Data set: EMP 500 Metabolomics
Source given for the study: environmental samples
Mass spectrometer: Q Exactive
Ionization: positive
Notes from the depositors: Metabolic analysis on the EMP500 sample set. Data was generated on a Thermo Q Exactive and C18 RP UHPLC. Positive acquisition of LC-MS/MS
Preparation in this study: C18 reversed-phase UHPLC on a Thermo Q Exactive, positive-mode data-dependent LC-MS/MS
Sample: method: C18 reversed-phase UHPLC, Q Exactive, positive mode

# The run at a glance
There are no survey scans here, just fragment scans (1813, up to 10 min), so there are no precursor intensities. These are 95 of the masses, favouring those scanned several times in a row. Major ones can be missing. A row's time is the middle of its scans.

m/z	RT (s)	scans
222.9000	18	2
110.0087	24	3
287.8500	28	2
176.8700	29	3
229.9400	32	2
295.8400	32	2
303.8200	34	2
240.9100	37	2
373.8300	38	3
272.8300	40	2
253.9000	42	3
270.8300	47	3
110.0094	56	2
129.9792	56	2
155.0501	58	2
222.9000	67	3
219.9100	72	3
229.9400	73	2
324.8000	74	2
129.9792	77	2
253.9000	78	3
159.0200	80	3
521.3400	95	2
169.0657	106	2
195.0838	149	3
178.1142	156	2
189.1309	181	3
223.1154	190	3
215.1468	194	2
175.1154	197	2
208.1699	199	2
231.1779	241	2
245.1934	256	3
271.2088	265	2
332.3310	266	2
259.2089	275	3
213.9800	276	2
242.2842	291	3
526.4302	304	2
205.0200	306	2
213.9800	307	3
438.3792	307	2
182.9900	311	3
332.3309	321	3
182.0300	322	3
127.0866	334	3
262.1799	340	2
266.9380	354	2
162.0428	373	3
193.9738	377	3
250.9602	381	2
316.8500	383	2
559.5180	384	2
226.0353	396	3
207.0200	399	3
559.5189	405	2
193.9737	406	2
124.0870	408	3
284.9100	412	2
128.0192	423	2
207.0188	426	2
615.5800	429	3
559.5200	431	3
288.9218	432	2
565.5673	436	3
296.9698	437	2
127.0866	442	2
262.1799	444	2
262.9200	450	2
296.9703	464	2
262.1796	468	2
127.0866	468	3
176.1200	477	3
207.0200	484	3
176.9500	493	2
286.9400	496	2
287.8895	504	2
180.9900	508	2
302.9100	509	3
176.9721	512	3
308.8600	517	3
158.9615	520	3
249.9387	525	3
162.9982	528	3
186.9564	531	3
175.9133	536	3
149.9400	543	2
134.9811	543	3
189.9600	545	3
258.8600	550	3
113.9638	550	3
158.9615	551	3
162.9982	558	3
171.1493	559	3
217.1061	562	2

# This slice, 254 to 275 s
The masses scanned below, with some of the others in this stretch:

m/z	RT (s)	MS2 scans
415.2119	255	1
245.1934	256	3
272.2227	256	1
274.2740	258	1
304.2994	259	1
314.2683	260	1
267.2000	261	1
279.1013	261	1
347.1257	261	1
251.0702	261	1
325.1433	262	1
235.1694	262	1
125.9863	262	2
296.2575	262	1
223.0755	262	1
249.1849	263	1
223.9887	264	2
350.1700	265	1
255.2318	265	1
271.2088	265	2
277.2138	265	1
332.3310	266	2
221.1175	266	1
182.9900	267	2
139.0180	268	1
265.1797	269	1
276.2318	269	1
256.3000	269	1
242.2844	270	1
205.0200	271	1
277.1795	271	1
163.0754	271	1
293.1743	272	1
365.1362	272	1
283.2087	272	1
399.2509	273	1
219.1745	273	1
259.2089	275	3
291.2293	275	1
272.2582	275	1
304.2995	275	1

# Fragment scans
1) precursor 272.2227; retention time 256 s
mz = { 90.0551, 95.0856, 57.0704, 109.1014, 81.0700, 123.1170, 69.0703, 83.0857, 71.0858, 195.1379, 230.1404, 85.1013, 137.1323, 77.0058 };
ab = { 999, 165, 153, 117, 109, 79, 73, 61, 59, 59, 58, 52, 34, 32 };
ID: C15H30NO3+; most likely C15H29NO3 as [M+H]+. No structure assigned. Likely class: Carboxylic acids and derivatives.
Fragment ions:
57.0704 C4H9+
69.0703 C5H9+
71.0858 C5H11+
81.0700 C6H9+
83.0857 C6H11+
85.1013 C6H13+
90.0551 C3H8NO2+
95.0856 C7H11+
109.1014 C8H13+
123.1170 C9H15+
195.1379 C12H19O2+

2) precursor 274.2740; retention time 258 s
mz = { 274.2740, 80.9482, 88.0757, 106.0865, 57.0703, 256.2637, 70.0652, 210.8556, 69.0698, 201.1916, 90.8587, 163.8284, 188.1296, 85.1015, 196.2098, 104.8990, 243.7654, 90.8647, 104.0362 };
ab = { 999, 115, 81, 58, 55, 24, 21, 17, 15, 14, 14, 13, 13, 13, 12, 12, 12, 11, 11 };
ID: The ion is C16H36NO2+.
Fragment ions:
57.0703 C4H9+
69.0698 C5H9+
70.0652 C4H8N+
85.1015 C6H13+
88.0757 C4H10NO+
106.0865 C4H12NO2+
256.2637 C16H34NO+ loss of H2O
274.2740 precursor

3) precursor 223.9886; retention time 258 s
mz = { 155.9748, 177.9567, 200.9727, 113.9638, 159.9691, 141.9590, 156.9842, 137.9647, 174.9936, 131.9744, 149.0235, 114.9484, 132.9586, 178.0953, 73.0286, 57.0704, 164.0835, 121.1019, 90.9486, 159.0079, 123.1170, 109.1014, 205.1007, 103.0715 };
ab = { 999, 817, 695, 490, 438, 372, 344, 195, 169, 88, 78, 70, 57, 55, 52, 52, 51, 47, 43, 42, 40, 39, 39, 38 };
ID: Likely inorganic or metal-containing ion.

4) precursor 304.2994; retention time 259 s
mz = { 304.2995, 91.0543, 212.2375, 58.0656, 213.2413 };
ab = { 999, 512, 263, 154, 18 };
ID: [M]+ of C21H38N; probably Benzododecinium, CCCCCCCCCCCC[N+](C)(C)Cc1ccccc1 or a near isomer.
Fragment ions:
58.0656 C3H8N+
91.0543 C7H7+
212.2375 C14H30N+ loss of C7H8
304.2995 precursor

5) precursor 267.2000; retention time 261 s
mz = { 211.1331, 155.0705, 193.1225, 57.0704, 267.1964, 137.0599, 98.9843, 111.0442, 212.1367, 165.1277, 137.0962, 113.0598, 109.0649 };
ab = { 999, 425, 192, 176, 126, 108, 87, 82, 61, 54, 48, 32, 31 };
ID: No annotation.

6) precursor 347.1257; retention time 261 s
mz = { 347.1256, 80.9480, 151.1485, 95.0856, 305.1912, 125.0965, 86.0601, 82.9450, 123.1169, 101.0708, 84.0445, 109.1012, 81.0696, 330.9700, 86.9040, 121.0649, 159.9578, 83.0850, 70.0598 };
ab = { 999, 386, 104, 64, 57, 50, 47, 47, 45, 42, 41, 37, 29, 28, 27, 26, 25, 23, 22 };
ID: The ion is C20H20NaO4+. This ion alone may not settle the call.

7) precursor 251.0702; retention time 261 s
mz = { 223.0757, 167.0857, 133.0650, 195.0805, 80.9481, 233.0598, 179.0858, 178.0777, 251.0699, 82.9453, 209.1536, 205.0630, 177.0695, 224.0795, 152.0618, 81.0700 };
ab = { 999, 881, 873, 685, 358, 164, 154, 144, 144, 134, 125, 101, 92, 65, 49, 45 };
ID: C16H11O3+; most likely C16H10O3 as [M+H]+. No structure assigned.
Fragment ions:
167.0857 C13H11+ loss of C3O3
177.0695 C14H9+ loss of C2H2O3
178.0777 C14H10+•
179.0858 C14H11+ loss of C2O3
195.0805 C14H11O+ loss of C2O2
223.0757 C15H11O2+ loss of CO
233.0598 C16H9O2+ loss of H2O
251.0699 precursor
Possible structures for C16H10O3 [M+H]+ (probability):
O=Cc1ccccc1-c1cc2ccccc2oc1=O (in silico) 0.14
2,3-Diphenylmaleic anhydride, O=C1OC(=O)C(c2ccccc2)=C1c1ccccc1 0.07
2-oxo-3-phenylchromene-4-carbaldehyde, O=Cc1c(-c2ccccc2)c(=O)oc2ccccc12 0.06
1-oxo-4-phenylisochromene-3-carbaldehyde, O=Cc1oc(=O)c2ccccc2c1-c1ccccc1 0.04
2-(2-oxochromen-4-yl)benzaldehyde, O=Cc1ccccc1-c1cc(=O)oc2ccccc12 0.04
other 0.65

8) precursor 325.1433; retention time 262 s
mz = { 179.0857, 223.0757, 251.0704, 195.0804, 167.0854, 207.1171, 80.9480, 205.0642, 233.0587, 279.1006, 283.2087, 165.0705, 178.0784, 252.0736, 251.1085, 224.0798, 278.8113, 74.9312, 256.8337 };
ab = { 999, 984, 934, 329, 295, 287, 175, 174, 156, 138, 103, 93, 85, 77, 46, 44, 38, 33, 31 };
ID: C20H21O4+; most likely C20H20O4 as [M+H]+. No structure assigned.
Fragment ions:
165.0705 C13H9+
167.0854 C13H11+
179.0857 C14H11+
195.0804 C14H11O+
205.0642 C15H9O+
207.1171 C16H15+
223.0757 C15H11O2+
251.0704 C16H11O3+ loss of C4H10O
279.1006 C18H15O3+ loss of C2H6O
Possible structures for C20H20O4 [M+H]+ (probability):
CCOC(=O)C1(C(=O)OCC)Cc2ccccc2-c2ccccc21 (in silico) 0.06
diethyl (E)-2,3-diphenylbut-2-enedioate, CCOC(=O)C(=C(C(=O)OCC)c1ccccc1)c1ccccc1 0.04
CCOC(=O)C1c2ccccc2-c2ccccc2C1C(=O)OCC (in silico) 0.03
other 0.87

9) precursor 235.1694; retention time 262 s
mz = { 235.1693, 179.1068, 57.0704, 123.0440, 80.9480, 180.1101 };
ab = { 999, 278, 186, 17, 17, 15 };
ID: Likely 3,5-Ditert-butyl-4-hydroxybenzaldehyde, CC(C)(C)c1cc(C=O)cc(C(C)(C)C)c1O (C15H22O2, [M+H]+).
Fragment ions:
57.0704 C4H9+ from *C(C)(C)C
123.0440 C7H7O2+
179.1068 C11H15O2+ from *c1cc(C=O)cc(C(C)(C)C)c1O
235.1693 precursor
Possible structures for C15H22O2 [M+H]+ (probability):
3,5-Ditert-butyl-4-hydroxybenzaldehyde, CC(C)(C)c1cc(C=O)cc(C(C)(C)C)c1O 0.88
3,5-Di-tert-butylsalicylaldehyde, CC(C)(C)c1cc(C=O)c(O)c(C(C)(C)C)c1 0.06
other 0.06

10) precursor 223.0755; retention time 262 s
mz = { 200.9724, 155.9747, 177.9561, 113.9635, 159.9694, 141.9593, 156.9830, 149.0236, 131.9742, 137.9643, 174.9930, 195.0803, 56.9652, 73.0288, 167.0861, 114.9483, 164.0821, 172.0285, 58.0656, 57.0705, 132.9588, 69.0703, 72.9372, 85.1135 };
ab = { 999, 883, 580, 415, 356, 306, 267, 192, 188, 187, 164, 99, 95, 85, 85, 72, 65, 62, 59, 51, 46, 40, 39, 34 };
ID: Tentative composition C15H11O2+. May be an in-source fragment. Much of the strong signal is not assigned to this ion.

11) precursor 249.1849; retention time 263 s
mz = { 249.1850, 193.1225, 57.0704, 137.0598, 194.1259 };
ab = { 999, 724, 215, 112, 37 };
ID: Likely 3',5'-Bis(tert-butyl)-4'-hydroxyacetophenone, CC(=O)c1cc(C(C)(C)C)c(O)c(C(C)(C)C)c1 (C16H24O2, [M+H]+).
Fragment ions:
57.0704 C4H9+ from *C(C)(C)C
137.0598 C8H9O2+
193.1225 C12H17O2+ from *c1cc(C(C)=O)cc(C(C)(C)C)c1O
249.1850 precursor
Possible structures for C16H24O2 [M+H]+ (probability):
3',5'-Bis(tert-butyl)-4'-hydroxyacetophenone, CC(=O)c1cc(C(C)(C)C)c(O)c(C(C)(C)C)c1 0.76
1-(3,5-ditert-butyl-2-hydroxyphenyl)ethanone, CC(=O)c1cc(C(C)(C)C)cc(C(C)(C)C)c1O 0.03
7-tert-butyl-2,2,8-trimethyl-3,4-dihydrochromen-6-ol, Cc1c2c(cc(O)c1C(C)(C)C)CCC(C)(C)O2 0.03
other 0.18

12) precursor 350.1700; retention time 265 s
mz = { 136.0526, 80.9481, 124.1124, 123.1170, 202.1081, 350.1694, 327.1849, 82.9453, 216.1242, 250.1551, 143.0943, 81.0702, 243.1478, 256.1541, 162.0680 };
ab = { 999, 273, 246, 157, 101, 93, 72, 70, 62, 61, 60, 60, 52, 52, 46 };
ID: Not annotated.

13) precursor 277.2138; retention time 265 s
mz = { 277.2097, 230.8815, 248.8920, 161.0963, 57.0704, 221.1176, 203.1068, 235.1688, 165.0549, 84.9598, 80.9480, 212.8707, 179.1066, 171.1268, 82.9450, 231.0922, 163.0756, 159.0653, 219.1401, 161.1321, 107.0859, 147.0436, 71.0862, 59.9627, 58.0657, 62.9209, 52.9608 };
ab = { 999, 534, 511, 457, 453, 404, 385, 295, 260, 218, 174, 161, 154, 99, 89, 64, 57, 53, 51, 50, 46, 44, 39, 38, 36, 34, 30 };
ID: The ion is C16H30NaO2+. This ion alone may not settle the call.

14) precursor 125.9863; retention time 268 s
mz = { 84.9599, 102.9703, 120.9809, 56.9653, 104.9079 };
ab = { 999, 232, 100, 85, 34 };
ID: Probably not a sample metabolite as such: calcium adduct ion, CaC3H4NO2+.

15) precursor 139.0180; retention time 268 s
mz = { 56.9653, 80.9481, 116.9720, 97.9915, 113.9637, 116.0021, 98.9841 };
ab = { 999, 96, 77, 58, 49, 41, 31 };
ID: Likely inorganic or metal-containing ion.

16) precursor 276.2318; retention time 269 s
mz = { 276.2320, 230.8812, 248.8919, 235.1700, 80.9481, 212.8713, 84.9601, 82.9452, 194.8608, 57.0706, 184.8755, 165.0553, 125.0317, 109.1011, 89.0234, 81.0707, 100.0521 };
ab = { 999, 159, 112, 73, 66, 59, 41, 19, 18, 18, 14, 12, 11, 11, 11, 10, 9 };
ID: Tentative composition C18H30NO+. This scan alone may not settle the call.

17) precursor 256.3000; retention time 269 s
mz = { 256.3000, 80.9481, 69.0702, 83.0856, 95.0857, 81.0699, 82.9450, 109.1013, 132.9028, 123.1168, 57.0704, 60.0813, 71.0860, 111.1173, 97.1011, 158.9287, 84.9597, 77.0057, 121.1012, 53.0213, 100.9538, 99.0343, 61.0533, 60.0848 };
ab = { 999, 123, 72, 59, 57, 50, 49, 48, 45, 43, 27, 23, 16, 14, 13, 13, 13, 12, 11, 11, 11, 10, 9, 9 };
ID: Tentative composition C17H38N+.

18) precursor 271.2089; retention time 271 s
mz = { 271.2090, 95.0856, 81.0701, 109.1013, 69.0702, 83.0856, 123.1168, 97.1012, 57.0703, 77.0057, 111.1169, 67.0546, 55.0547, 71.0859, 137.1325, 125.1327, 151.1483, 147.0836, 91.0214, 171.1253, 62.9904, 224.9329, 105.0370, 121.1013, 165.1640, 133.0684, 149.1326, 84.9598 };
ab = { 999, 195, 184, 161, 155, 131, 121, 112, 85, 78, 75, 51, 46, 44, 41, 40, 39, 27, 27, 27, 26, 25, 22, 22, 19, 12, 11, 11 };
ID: C16H31OS+; most likely C16H30OS as [M+H]+. No structure assigned. This scan alone may not settle the call.
Fragment ions:
55.0547 C4H7+
57.0703 C4H9+
62.9904 CH3OS+
67.0546 C5H7+
69.0702 C5H9+
71.0859 C5H11+
77.0057 C2H5OS+
81.0701 C6H9+
83.0856 C6H11+
91.0214 C3H7OS+
95.0856 C7H11+
97.1012 C7H13+
105.0370 C4H9OS+
109.1013 C8H13+
111.1169 C8H15+
121.1013 C9H13+
123.1168 C9H15+
125.1327 C9H17+
133.0684 C6H13OS+
137.1325 C10H17+
147.0836 C7H15OS+
149.1326 C11H17+
151.1483 C11H19+
165.1640 C12H21+
271.2090 precursor

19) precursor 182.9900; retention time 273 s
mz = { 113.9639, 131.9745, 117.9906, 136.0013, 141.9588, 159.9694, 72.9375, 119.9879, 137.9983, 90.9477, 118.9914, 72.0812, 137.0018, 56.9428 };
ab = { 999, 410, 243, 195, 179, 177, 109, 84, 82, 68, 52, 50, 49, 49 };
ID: Likely inorganic or metal-containing ion.

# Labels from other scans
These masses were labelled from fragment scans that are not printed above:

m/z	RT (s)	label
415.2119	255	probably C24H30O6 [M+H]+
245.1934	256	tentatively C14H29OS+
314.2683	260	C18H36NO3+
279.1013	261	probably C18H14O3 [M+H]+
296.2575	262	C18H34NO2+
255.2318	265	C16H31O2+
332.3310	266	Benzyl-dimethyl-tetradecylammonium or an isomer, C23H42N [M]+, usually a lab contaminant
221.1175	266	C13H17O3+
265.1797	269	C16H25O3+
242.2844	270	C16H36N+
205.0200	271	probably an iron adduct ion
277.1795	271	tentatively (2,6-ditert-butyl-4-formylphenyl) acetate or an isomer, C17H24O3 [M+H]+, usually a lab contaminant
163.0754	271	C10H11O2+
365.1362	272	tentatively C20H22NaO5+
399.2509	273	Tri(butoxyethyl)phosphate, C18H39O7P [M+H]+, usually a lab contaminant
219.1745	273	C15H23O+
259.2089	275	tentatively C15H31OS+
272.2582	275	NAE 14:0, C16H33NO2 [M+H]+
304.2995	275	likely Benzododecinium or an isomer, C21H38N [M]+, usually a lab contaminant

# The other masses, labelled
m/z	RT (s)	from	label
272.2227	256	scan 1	probably C15H29NO3 [M+H]+
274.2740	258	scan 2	C16H36NO2+
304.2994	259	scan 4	likely Benzododecinium or an isomer, C21H38N [M]+, usually a lab contaminant
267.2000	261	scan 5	unlabelled
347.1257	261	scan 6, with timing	probably [M+Na]+ of the molecule that gives 325.1433 (C20H20O4)
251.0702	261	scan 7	probably C16H10O3 [M+H]+
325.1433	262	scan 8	probably C20H20O4 [M+H]+
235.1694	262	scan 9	likely 3,5-Ditert-butyl-4-hydroxybenzaldehyde, C15H22O2 [M+H]+, usually a lab contaminant
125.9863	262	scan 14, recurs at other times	probably a calcium adduct ion (perhaps background, or a peak's tail)
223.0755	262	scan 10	tentatively C15H11O2+ (the spectrum may be mixed)
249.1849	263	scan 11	likely 3',5'-Bis(tert-butyl)-4'-hydroxyacetophenone, C16H24O2 [M+H]+, usually a lab contaminant
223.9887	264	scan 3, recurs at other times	probably an inorganic or metal-containing ion (perhaps background, or a peak's tail)
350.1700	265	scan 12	unlabelled
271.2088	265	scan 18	probably C16H30OS [M+H]+
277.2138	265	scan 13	probably C16H30NaO2+
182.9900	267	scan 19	probably an inorganic or metal-containing ion
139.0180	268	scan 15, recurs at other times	probably an inorganic or metal-containing ion (perhaps background, or a peak's tail)
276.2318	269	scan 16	tentatively C18H30NO+
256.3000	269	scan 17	tentatively C17H38N+
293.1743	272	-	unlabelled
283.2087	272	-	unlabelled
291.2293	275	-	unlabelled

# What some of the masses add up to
- At 262 s, 2 masses probably come from one molecule, C20H20O4: 325.1433 [M+H]+ and 347.1257 [M+Na]+.